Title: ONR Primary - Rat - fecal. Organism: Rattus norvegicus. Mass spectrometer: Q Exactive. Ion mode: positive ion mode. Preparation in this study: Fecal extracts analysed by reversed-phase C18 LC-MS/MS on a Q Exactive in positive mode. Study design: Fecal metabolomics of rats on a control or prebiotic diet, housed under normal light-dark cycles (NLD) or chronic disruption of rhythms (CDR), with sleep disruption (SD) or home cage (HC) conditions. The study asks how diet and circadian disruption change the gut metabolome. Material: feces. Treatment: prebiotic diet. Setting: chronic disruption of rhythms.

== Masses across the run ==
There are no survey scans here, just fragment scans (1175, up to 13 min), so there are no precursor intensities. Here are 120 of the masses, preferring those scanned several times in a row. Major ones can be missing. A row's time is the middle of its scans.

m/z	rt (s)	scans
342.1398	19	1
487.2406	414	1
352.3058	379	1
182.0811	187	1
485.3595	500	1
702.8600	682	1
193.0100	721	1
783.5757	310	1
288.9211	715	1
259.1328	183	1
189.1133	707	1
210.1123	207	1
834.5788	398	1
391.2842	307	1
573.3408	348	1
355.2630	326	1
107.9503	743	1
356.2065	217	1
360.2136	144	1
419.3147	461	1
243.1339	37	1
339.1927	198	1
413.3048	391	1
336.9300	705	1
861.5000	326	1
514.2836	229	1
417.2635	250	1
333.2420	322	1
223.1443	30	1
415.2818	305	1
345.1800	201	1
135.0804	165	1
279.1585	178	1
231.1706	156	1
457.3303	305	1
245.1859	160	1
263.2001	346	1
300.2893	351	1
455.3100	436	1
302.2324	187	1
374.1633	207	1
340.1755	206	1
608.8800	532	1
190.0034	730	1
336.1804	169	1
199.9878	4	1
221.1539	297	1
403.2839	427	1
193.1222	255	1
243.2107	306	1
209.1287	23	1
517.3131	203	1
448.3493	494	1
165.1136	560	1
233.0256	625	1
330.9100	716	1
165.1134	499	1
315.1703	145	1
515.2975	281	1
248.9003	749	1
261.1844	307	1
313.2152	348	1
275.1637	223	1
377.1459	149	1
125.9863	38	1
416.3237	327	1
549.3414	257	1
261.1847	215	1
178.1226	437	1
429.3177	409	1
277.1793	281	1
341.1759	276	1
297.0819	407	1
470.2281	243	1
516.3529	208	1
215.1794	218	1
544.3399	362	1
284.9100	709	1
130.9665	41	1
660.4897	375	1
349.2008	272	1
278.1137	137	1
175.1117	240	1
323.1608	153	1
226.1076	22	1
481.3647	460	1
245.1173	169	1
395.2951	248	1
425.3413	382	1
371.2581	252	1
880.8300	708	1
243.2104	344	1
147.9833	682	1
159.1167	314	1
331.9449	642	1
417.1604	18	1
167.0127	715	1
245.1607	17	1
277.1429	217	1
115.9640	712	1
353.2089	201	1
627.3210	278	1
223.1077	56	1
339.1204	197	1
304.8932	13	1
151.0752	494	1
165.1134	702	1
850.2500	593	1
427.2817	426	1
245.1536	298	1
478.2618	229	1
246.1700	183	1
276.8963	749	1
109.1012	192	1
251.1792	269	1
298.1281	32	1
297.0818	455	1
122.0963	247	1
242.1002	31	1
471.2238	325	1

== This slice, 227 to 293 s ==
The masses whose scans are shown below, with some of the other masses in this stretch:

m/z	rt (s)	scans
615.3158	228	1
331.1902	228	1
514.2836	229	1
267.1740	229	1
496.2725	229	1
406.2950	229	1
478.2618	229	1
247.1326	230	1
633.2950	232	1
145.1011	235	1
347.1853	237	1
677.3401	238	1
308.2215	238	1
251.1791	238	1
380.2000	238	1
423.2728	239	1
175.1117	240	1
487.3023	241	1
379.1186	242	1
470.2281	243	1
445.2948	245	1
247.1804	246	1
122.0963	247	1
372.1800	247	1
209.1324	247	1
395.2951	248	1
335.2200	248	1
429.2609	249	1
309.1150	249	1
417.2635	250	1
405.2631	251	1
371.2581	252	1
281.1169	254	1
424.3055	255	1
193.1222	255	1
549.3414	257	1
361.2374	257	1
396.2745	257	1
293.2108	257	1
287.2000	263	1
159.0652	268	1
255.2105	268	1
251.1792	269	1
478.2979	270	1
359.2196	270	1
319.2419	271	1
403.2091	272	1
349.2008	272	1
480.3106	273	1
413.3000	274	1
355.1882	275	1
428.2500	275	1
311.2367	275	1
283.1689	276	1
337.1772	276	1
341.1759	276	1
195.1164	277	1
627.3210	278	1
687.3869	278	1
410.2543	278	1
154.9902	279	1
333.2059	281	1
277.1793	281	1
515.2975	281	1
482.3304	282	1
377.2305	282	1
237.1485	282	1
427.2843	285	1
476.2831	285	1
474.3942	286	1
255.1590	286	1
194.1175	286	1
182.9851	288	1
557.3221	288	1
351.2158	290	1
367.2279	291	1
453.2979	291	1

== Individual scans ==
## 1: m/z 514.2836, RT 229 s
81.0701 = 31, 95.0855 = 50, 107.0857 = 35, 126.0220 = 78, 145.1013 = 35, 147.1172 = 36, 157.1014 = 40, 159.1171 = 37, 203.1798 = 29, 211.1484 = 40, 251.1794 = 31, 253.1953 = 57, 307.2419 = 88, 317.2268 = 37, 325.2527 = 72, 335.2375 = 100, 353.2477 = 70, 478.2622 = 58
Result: Likely formula C26H43NO7S ([M+H]+, ion C26H44NO7S+). Likely class: Steroids and steroid derivatives.
Annotated peaks:
478.2622 = C26H40NO5S+ (2 H2O lost)
353.2477 = C24H33O2+
335.2375 = C24H31O+
325.2527 = C23H33O+
317.2268 = C24H29+
307.2419 = C23H31+
253.1953 = C19H25+
251.1794 = C19H23+
211.1484 = C16H19+
203.1798 = C15H23+
159.1171 = C12H15+
157.1014 = C12H13+
147.1172 = C11H15+
145.1013 = C11H13+
126.0220 = C2H8NO3S+
107.0857 = C8H11+
95.0855 = C7H11+
81.0701 = C6H9+
Chance of each structure for C26H43NO7S [M+H]+:
CC(=CCC(=O)NCCS(=O)(=O)O)C1CCC2C3C(O)C(O)C4CC(O)CCC4(C)C3CCC12C (in silico): 20%
CC(C=CC(=O)NCCS(=O)(=O)O)C1CCC2C3C(O)CC4CC(O)CCC4(C)C3CC(O)C12C (in silico): 3%
something else: 77%

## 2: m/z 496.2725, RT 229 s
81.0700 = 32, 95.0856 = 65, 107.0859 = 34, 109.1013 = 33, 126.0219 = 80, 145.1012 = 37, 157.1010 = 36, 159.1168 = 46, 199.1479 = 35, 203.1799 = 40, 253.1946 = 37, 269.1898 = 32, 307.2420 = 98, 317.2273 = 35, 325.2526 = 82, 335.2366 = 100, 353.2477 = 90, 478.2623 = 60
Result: Appears at about the same time as scan 1, and the two masses fit one molecule, C26H43NO7S, as [M+H]+ there and [M+H-H2O]+ here. That would make the ion C26H42NO6S+.
Annotated peaks:
478.2623 = C26H40NO5S+ (H2O lost)
353.2477 = C24H33O2+
335.2366 = C24H31O+
325.2526 = C23H33O+ (C3H9NO5S lost)
317.2273 = C24H29+
307.2420 = C23H31+
269.1898 = C19H25O+
253.1946 = C19H25+
203.1799 = C15H23+
199.1479 = C15H19+
159.1168 = C12H15+
157.1010 = C12H13+
145.1012 = C11H13+
126.0219 = C2H8NO3S+
109.1013 = C8H13+
107.0859 = C8H11+
95.0856 = C7H11+
81.0700 = C6H9+

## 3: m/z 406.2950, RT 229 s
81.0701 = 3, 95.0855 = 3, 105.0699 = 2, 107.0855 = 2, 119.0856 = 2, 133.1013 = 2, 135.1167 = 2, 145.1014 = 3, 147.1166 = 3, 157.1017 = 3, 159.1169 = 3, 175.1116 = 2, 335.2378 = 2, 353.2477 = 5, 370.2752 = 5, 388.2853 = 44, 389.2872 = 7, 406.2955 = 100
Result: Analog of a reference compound (COC(=O)CCC(C)C1CCC2C3CC(=O)C4CC(O)CCC4(C)C3CCC12C); mass difference +0.9952, +N -CH. (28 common, 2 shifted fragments) That gives C24H39NO4 ([M+H]+). The link is tentative.
Annotated peaks:
406.2955 = C24H40NO4+ (precursor)
388.2853 = C24H38NO3+ (H2O lost)
370.2752 = C24H36NO2+ (2 H2O lost)
175.1116 = C12H15O+
159.1169 = C12H15+
157.1017 = C12H13+
147.1166 = C11H15+
145.1014 = C11H13+
135.1167 = C10H15+
133.1013 = C10H13+
119.0856 = C9H11+
107.0855 = C8H11+
105.0699 = C8H9+
95.0855 = C7H11+
81.0701 = C6H9+

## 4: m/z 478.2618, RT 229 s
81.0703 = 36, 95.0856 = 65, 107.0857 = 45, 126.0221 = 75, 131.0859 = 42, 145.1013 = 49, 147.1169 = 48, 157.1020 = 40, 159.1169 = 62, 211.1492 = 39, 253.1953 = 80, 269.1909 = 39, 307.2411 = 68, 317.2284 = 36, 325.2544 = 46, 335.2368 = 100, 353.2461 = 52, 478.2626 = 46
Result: Appears at about the same time as scan 1, and together they fit one molecule, C26H43NO7S, as [M+H]+ there and [M+H-2H2O]+ here. So this ion is probably C26H40NO5S+.
Annotated peaks:
478.2626 = C26H40NO5S+ (precursor)
335.2368 = C24H31O+
325.2544 = C23H33O+ (C3H7NO4S lost)
307.2411 = C23H31+ (C3H9NO5S lost)
269.1909 = C19H25O+
253.1953 = C19H25+
211.1492 = C16H19+
159.1169 = C12H15+
157.1020 = C12H13+
147.1169 = C11H15+
145.1013 = C11H13+
131.0859 = C10H11+
126.0221 = C2H8NO3S+
107.0857 = C8H11+
95.0856 = C7H11+
81.0703 = C6H9+

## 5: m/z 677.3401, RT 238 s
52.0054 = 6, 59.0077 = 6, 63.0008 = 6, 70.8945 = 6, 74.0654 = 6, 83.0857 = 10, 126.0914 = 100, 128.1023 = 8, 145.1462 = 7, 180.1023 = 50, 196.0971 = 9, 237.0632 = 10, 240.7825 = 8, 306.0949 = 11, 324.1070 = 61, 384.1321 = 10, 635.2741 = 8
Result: Small ions: 126.0914 C7H12NO+, 83.0857 C6H11+. No confident formula. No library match.

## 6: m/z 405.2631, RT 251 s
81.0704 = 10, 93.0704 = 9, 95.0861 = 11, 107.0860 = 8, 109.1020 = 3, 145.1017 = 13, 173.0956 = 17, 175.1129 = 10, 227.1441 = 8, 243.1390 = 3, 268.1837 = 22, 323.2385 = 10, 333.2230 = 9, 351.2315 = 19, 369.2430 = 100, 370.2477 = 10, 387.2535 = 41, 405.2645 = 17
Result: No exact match. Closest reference: 3alpha,6beta,7beta,12alpha-Tetrahydroxy-5beta-cholan-24-oic Acid, CC(CCC(=O)O)C1CCC2C3C(O)C(O)C4CC(O)CCC4(C)C3CC(O)C12C ([M+H-2H2O]+ 389.2686), shifted by +15.9949 (+O). (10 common, 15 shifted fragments) Ion formula C24H37O5+. The link is tentative.
Annotated peaks:
405.2645 = C24H37O5+ (precursor)
387.2535 = C24H35O4+ (H2O lost)
369.2430 = C24H33O3+ (2 H2O lost)
351.2315 = C24H31O2+ (3 H2O lost)
333.2230 = C24H29O+
323.2385 = C23H31O+
268.1837 = C19H24O+•
243.1390 = C16H19O2+ (C8H18O3 lost)
227.1441 = C16H19O+ (C8H18O4 lost)
173.0956 = C12H13O+
145.1017 = C11H13+
107.0860 = C8H11+
95.0861 = C7H11+

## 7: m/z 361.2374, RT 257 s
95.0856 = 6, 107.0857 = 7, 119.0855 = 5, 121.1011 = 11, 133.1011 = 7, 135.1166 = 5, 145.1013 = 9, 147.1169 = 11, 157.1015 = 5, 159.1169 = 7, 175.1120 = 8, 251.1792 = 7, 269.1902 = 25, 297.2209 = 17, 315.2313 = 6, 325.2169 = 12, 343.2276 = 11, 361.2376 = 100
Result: Level 3: related to the [M+H-H2O]+ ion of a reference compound, CC1(C(=O)O)CCCC2(C)C1CCC13CC(CCC21)C1(CO)OC31, with +C2H4O (+44.0262 Da). (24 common, 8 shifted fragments) Ion formula C22H33O4+. Treat the relationship as a lead only.
Annotated peaks:
361.2376 = C22H33O4+ (precursor)
343.2276 = C22H31O3+ (H2O lost)
325.2169 = C22H29O2+ (2 H2O lost)
315.2313 = C21H31O2+ (CH2O2 lost)
297.2209 = C21H29O+ (CH2O2 + H2O lost)
269.1902 = C19H25O+ (C3H8O3 lost)
175.1120 = C12H15O+ (C10H18O3 lost)
159.1169 = C12H15+
157.1015 = C12H13+
147.1169 = C11H15+
145.1013 = C11H13+
135.1166 = C10H15+
133.1011 = C10H13+
121.1011 = C9H13+
119.0855 = C9H11+
107.0857 = C8H11+
95.0856 = C7H11+

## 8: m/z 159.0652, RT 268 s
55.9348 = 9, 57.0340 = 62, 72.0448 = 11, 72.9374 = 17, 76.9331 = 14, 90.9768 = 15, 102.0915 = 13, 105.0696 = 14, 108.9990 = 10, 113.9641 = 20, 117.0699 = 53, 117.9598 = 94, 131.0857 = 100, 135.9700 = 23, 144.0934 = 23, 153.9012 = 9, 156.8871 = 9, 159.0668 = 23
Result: Tentative composition C7H11O4+. This scan alone may not settle the call.

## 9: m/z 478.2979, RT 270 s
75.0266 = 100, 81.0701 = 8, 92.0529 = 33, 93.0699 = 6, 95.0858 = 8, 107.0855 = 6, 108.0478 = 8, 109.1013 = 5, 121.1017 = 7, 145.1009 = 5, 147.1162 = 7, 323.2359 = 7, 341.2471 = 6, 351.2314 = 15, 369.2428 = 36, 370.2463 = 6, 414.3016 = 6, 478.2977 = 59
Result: Likely formula C27H43NO4S ([M+H]+, ion C27H44NO4S+). Likely class: Steroids and steroid derivatives.
Annotated peaks:
478.2977 = C27H44NO4S+ (precursor)
414.3016 = C26H40NO3+ (CH4OS lost)
369.2428 = C24H33O3+
351.2314 = C24H31O2+
341.2471 = C23H33O2+ (C4H11NO2S lost)
323.2359 = C23H31O+
147.1162 = C11H15+
145.1009 = C11H13+
121.1017 = C9H13+
109.1013 = C8H13+
108.0478 = C3H10NOS+
107.0855 = C8H11+
95.0858 = C7H11+
93.0699 = C7H9+
92.0529 = C3H10NS+
81.0701 = C6H9+
75.0266 = C3H7S+
Chance of each structure for C27H43NO4S [M+H]+:
CSCCNC(=O)CCC(C)C1CCC2C3C(=O)CC4CC(O)CCC4(C)C3CC(=O)C12C (in silico): 21%
something else: 79%

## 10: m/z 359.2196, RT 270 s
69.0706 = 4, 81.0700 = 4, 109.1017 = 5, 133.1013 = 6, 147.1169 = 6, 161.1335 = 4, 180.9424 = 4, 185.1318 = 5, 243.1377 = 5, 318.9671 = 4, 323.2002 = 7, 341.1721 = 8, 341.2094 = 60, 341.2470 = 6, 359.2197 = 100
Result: Likely formula C20H32O4 ([M+Na]+, ion C20H32NaO4+).
Annotated peaks:
359.2197 = C20H32NaO4+ (precursor)
341.2094 = C20H30NaO3+ (H2O lost)
185.1318 = C14H17+
161.1335 = C12H17+ (C8H15NaO4 lost)
147.1169 = C11H15+
133.1013 = C10H13+
109.1017 = C8H13+
81.0700 = C6H9+
69.0706 = C5H9+
Chance of each structure for C20H32O4 [M+Na]+:
CC(C)=CCCC(=CCCC(C)=CCCC(=CCO)CO)C(=O)O: 31%
something else: 69%

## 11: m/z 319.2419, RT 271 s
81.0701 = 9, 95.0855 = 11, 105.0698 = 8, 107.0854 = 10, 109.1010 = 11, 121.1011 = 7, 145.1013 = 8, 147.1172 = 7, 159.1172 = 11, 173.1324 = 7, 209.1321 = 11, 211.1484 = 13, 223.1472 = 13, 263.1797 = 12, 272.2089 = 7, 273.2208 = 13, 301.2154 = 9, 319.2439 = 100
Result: Tentative composition C24H31+. This ion alone may not settle the call.
Annotated peaks:
319.2439 = C24H31+ (precursor)
263.1797 = C20H23+ (C4H8 lost)
211.1484 = C16H19+ (C8H12 lost)
209.1321 = C16H17+ (C8H14 lost)
173.1324 = C13H17+ (C11H14 lost)
159.1172 = C12H15+ (C12H16 lost)
147.1172 = C11H15+ (C13H16 lost)
145.1013 = C11H13+ (C13H18 lost)
121.1011 = C9H13+ (C15H18 lost)
109.1010 = C8H13+
107.0854 = C8H11+
105.0698 = C8H9+
95.0855 = C7H11+
81.0701 = C6H9+

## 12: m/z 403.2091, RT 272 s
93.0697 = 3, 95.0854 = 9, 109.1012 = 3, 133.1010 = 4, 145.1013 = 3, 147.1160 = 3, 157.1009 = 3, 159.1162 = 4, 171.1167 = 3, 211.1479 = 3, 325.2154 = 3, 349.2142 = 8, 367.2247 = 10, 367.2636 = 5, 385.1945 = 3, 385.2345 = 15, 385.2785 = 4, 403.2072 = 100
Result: Tentative composition C21H32NaO6+.
Annotated peaks:
403.2072 = C21H32NaO6+ (precursor)
325.2154 = C20H30NaO2+ (CH2O4 lost)
211.1479 = C16H19+
171.1167 = C13H15+
159.1162 = C12H15+
157.1009 = C12H13+
147.1160 = C11H15+
145.1013 = C11H13+
133.1010 = C10H13+
109.1012 = C8H13+
95.0854 = C7H11+
93.0697 = C7H9+

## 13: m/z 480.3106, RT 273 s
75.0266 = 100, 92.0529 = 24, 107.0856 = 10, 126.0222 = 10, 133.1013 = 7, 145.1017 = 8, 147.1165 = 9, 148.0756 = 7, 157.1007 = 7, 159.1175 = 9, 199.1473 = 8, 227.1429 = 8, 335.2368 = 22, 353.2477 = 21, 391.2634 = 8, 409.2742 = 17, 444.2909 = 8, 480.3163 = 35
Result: Small ions: 159.1175 C12H15+, 157.1007 C12H13+, 147.1165 C11H15+, 145.1017 C11H13+, 133.1013 C10H13+, 107.0856 C8H11+. No confident formula. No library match.

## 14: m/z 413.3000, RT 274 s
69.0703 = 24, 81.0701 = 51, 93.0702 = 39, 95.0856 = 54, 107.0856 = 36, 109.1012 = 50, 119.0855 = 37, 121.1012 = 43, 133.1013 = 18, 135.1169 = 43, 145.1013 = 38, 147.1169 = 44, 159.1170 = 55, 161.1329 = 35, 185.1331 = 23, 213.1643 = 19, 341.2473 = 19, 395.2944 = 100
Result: Small ions: 161.1329 C12H17+, 159.1170 C12H15+, 147.1169 C11H15+, 145.1013 C11H13+, 135.1169 C10H15+, 133.1013 C10H13+, 121.1012 C9H13+, 119.0855 C9H11+, 109.1012 C8H13+, 107.0856 C8H11+, 95.0856 C7H11+, 93.0702 C7H9+, 81.0701 C6H9+, 69.0703 C5H9+. No confident formula. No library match.

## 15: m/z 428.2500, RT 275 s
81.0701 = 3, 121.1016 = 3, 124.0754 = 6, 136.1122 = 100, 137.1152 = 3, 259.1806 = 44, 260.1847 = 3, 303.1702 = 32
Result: Small ions: 136.1122 C9H14N+. No confident formula. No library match.

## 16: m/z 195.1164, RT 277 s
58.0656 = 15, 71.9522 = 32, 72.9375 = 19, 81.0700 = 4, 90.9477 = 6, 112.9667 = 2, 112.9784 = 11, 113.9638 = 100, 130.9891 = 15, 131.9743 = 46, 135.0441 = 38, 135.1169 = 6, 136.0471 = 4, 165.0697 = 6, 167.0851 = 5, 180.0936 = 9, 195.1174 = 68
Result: Tentative composition C15H15+. This ion alone may not settle the call. Much of the strong signal is not assigned to this ion.

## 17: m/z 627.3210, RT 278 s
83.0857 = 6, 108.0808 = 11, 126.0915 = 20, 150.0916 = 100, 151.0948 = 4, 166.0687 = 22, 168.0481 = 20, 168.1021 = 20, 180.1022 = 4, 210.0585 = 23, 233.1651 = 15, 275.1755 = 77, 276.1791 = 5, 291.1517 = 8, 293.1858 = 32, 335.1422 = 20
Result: Tentative composition C33H47N4O6S+.
Annotated peaks:
293.1858 = C16H25N2O3+
291.1517 = C16H23N2OS+
275.1755 = C16H23N2O2+
233.1651 = C14H21N2O+
210.0585 = C10H12NO2S+
180.1022 = C10H14NO2+
168.1021 = C9H14NO2+
168.0481 = C8H10NOS+
166.0687 = C9H12NS+
150.0916 = C9H12NO+
126.0915 = C7H12NO+
108.0808 = C7H10N+
83.0857 = C6H11+

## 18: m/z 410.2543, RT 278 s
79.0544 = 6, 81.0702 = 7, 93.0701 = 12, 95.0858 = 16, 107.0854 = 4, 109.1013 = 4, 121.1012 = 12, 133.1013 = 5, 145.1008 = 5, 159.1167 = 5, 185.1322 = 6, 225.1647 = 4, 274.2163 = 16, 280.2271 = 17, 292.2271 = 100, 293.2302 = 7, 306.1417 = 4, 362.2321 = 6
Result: Tentative composition C22H36NO6+.
Annotated peaks:
362.2321 = C21H32NO4+ (CH4O2 lost)
292.2271 = C18H30NO2+ (C4H6O4 lost)
280.2271 = C17H30NO2+ (C5H6O4 lost)
274.2163 = C18H28NO+ (C4H8O5 lost)
185.1322 = C14H17+
159.1167 = C12H15+
145.1008 = C11H13+
133.1013 = C10H13+
121.1012 = C9H13+
109.1013 = C8H13+
95.0858 = C7H11+
93.0701 = C7H9+
81.0702 = C6H9+
79.0544 = C6H7+

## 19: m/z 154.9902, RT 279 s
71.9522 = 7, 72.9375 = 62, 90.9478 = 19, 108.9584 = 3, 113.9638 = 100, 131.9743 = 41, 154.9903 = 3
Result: Reads as inorganic or metal-containing ion.

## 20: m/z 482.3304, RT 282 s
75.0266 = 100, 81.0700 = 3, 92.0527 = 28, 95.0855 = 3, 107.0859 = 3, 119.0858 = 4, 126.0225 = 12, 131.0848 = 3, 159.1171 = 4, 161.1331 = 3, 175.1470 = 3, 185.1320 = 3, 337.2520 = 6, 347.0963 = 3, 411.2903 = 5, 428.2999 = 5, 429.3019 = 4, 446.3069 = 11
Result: [M+H]+ of C27H47NO4S; a weak lead is CSCCNC(=O)CCC(C)C1CCC2C3C(O)C(O)C4CC(O)CCC4(C)C3CCC12C or something close to it. Likely class: Steroids and steroid derivatives.
Annotated peaks:
429.3019 = C24H45O4S+ (C3H3N lost)
428.2999 = C27H42NOS+ (3 H2O lost)
337.2520 = C24H33O+
159.1171 = C12H15+
126.0225 = C2H8NO3S+
119.0858 = C9H11+
92.0527 = C3H10NS+
75.0266 = C3H7S+
Chance of each structure for C27H47NO4S [M+H]+:
CSCCNC(=O)CCC(C)C1CCC2C3C(O)C(O)C4CC(O)CCC4(C)C3CCC12C: 41%
CSCCNC(=O)CCC(C)C1CCC2C3C(O)CC4CC(O)CCC4(C)C3CC(O)C12C: 23%
something else: 36%

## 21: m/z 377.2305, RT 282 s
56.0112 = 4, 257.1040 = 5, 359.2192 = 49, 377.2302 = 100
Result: Tentative composition C20H34NaO5+.
Annotated peaks:
377.2302 = C20H34NaO5+ (precursor)
359.2192 = C20H32NaO4+ (H2O lost)

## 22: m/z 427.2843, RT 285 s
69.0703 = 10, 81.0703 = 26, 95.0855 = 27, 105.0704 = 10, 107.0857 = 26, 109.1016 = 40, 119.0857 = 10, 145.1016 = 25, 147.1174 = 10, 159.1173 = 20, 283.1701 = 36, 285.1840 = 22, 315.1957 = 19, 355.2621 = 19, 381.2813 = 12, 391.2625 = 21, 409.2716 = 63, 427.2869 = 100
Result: Ion formula C27H39O4+; adduct and structure open. Likely class: Steroids and steroid derivatives.
Annotated peaks:
427.2869 = C27H39O4+ (precursor)
391.2625 = C27H35O2+ (2 H2O lost)
355.2621 = C24H35O2+ (C3H4O2 lost)
315.1957 = C20H27O3+ (C7H12O lost)
285.1840 = C19H25O2+ (C8H14O2 lost)
283.1701 = C19H23O2+ (C8H16O2 lost)
159.1173 = C12H15+
147.1174 = C11H15+
145.1016 = C11H13+
119.0857 = C9H11+
109.1016 = C8H13+
107.0857 = C8H11+
105.0704 = C8H9+
95.0855 = C7H11+
81.0703 = C6H9+
69.0703 = C5H9+

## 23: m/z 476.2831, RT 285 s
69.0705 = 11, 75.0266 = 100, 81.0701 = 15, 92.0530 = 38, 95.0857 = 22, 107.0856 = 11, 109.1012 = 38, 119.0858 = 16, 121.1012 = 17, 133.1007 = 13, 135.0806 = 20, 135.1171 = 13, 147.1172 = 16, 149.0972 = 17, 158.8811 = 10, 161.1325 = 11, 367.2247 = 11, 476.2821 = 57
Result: Likely formula C27H41NO4S ([M+H]+, ion C27H42NO4S+). Likely class: Steroids and steroid derivatives. This scan alone may not settle the call.
Annotated peaks:
476.2821 = C27H42NO4S+ (precursor)
161.1325 = C12H17+
149.0972 = C10H13O+
147.1172 = C11H15+
135.1171 = C10H15+
135.0806 = C9H11O+
133.1007 = C10H13+
121.1012 = C9H13+
119.0858 = C9H11+
109.1012 = C8H13+
107.0856 = C8H11+
95.0857 = C7H11+
92.0530 = C3H10NS+
81.0701 = C6H9+
75.0266 = C3H7S+
69.0705 = C5H9+
Chance of each structure for C27H41NO4S [M+H]+:
CSCCNC(=O)CCC(C)C1CCC2C3CC(=O)C4CC(=O)CCC4(C)C3CC(=O)C12C (in silico): 14%
CSCCNC(=O)CCC(C)C1CCC2C3C(=O)CC4CC(=O)CCC4(C)C3CC(=O)C12C (in silico): 5%
something else: 81%

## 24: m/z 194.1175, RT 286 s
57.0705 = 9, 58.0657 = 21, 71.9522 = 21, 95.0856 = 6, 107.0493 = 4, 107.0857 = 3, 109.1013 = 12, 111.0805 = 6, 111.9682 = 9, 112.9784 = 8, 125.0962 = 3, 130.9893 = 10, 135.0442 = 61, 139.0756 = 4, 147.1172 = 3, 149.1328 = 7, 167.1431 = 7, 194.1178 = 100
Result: Likely formula C11H16NO2 ([M]+, ion C11H16NO2+).
Annotated peaks:
194.1178 = C11H16NO2+ (precursor)
139.0756 = C8H11O2+ (C3H5N lost)
135.0442 = C8H7O2+ (C3H9N lost)
125.0962 = C8H13O+ (C3H3NO lost)
111.0805 = C7H11O+ (C4H5NO lost)
109.1013 = C8H13+ (C3H3NO2 lost)
107.0857 = C8H11+ (C3H5NO2 lost)
107.0493 = C7H7O+ (C4H9NO lost)
95.0856 = C7H11+ (C4H5NO2 lost)
58.0657 = C3H8N+ (C8H8O2 lost)
57.0705 = C4H9+ (C7H7NO2 lost)
Chance of each structure for C11H16NO2 [M]+:
(4-carboxyphenyl)methyl-trimethylazanium, C[N+](C)(C)Cc1ccc(C(=O)O)cc1: 46%
something else: 54%

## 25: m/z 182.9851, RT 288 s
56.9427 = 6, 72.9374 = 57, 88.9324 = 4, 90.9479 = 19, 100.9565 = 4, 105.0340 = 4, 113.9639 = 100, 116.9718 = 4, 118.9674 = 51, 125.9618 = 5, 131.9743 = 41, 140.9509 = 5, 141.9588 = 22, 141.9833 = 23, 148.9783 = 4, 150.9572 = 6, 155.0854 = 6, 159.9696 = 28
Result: Reads as inorganic or metal-containing ion.

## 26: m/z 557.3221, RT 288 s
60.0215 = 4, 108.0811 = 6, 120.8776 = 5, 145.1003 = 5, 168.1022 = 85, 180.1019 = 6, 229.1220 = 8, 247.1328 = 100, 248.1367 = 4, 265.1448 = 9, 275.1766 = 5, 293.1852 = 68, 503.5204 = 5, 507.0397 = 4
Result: Small ions: 108.0811 C7H10N+. Tentative formulas, best first: C31H45N2O7+, score 0.44. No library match.

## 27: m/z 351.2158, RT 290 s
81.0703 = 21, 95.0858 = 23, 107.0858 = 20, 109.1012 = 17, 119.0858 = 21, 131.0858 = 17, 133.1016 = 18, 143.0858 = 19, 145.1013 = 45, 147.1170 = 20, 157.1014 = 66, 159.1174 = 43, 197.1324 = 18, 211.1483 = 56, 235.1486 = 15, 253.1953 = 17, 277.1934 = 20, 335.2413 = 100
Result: Tentative composition C20H31O5+.
Annotated peaks:
253.1953 = C19H25+
235.1486 = C18H19+
159.1174 = C12H15+ (C8H16O5 lost)
157.1014 = C12H13+ (C8H18O5 lost)
147.1170 = C11H15+
145.1013 = C11H13+
143.0858 = C11H11+
133.1016 = C10H13+
131.0858 = C10H11+
119.0858 = C9H11+
109.1012 = C8H13+
107.0858 = C8H11+
95.0858 = C7H11+
81.0703 = C6H9+

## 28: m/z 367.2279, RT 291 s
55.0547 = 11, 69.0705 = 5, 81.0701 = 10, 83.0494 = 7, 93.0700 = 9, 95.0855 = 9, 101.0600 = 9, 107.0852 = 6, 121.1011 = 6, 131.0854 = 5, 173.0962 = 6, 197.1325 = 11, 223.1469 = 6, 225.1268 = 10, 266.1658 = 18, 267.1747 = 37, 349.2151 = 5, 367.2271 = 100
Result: Tentative composition C24H31O3+.
Annotated peaks:
367.2271 = C24H31O3+ (precursor)
349.2151 = C24H29O2+ (H2O lost)
267.1747 = C19H23O+ (C5H8O2 lost)
266.1658 = C19H22O+•
225.1268 = C16H17O+ (C8H14O2 lost)
197.1325 = C15H17+ (C9H14O3 lost)
173.0962 = C12H13O+ (C12H18O2 lost)
131.0854 = C10H11+
121.1011 = C9H13+
107.0852 = C8H11+
101.0600 = C5H9O2+
95.0855 = C7H11+
93.0700 = C7H9+
83.0494 = C5H7O+
81.0701 = C6H9+
69.0705 = C5H9+
55.0547 = C4H7+

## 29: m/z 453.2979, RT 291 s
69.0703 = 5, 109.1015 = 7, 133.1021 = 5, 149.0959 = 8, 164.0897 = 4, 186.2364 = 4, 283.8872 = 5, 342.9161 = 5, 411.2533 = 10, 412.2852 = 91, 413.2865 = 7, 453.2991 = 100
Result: Tentative composition C27H42NaO4+. This scan alone may not settle the call.

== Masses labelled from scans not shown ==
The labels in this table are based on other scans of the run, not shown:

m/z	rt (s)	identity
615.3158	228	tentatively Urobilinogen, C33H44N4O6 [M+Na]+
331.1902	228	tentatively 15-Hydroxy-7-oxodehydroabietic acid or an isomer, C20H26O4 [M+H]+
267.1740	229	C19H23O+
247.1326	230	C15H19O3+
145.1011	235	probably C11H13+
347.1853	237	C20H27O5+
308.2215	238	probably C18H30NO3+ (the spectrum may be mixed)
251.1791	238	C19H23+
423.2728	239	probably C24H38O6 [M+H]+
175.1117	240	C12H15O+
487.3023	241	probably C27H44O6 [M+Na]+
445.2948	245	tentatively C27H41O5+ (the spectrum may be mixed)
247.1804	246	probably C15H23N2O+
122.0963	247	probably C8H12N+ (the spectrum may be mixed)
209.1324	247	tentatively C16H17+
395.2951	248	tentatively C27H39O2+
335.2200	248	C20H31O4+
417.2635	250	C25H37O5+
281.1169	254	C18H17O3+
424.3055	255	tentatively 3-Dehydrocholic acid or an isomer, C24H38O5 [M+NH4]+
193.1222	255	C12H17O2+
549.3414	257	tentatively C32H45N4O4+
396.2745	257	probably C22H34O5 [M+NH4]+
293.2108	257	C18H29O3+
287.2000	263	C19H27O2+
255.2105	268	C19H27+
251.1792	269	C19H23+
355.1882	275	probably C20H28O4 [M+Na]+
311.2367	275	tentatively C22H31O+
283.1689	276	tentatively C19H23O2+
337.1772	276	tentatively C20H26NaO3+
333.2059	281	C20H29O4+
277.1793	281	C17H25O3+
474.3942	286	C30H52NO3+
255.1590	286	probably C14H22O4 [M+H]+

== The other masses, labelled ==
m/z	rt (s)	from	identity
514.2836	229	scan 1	probably C26H43NO7S [M+H]+
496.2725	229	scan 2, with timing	probably [M+H-H2O]+ of the molecule that gives 514.2836 (C26H43NO7S)
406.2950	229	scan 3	probably C24H39NO4 [M+H]+
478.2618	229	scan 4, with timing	probably [M+H-2H2O]+ of the molecule that gives 514.2836 (C26H43NO7S)
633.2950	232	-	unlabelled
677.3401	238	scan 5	unlabelled
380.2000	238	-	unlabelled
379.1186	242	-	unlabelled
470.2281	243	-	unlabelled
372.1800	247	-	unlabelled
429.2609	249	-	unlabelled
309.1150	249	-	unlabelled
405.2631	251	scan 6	C24H37O5+
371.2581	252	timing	probably [M+H-2H2O]+ of the molecule that gives 424.3055 (tentatively 3-Dehydrocholic acid or an isomer)
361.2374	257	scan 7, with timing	probably [M+H-H2O]+ of the molecule that gives 396.2745 (C22H34O5)
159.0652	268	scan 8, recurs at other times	tentatively C7H11O4+ (perhaps background, or a peak's tail)
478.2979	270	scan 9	probably C27H43NO4S [M+H]+
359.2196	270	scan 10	probably C20H32O4 [M+Na]+
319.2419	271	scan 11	tentatively C24H31+
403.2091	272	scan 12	tentatively C21H32NaO6+
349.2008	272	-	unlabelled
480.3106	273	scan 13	unlabelled
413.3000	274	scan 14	unlabelled
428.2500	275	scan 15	unlabelled
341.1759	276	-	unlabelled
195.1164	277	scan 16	tentatively C15H15+ (the spectrum may be mixed)
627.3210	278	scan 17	tentatively C33H47N4O6S+
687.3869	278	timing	probably [2M+Na]+ of the molecule that gives 355.1882 (C20H28O4)
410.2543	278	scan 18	tentatively C22H36NO6+
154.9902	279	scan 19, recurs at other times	probably an inorganic or metal-containing ion (perhaps background, or a peak's tail)
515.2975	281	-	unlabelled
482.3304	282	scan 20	tentatively CSCCNC(=O)CCC(C)C1CCC2C3C(O)C(O)C4CC(O)CCC4(C)C3CCC12C or an isomer, C27H47NO4S [M+H]+
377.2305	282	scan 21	tentatively C20H34NaO5+
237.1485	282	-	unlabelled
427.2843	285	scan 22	C27H39O4+
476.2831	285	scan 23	probably C27H41NO4S [M+H]+
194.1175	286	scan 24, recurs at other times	probably C11H16NO2 [M]+ (perhaps background, or a peak's tail)
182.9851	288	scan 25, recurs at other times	probably an inorganic or metal-containing ion (perhaps background, or a peak's tail)
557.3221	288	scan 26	unlabelled
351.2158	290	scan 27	tentatively C20H31O5+
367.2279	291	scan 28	tentatively C24H31O3+
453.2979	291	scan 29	tentatively C27H42NaO4+

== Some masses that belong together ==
- At 229 s, 3 masses probably come from one molecule, C26H43NO7S: 514.2836 [M+H]+, 496.2725 [M+H-H2O]+ and 478.2618 [M+H-2H2O]+.
- At 255 s, 2 masses probably come from one molecule, tentatively 3-Dehydrocholic acid or an isomer (C24H38O5): 424.3055 [M+NH4]+ and 371.2581 [M+H-2H2O]+.
- At 257 s, 2 masses probably come from one molecule, C22H34O5: 396.2745 [M+NH4]+ and 361.2374 [M+H-H2O]+.
- At 275 s, 2 masses probably come from one molecule, C20H28O4: 355.1882 [M+Na]+ and 687.3869 [2M+Na]+.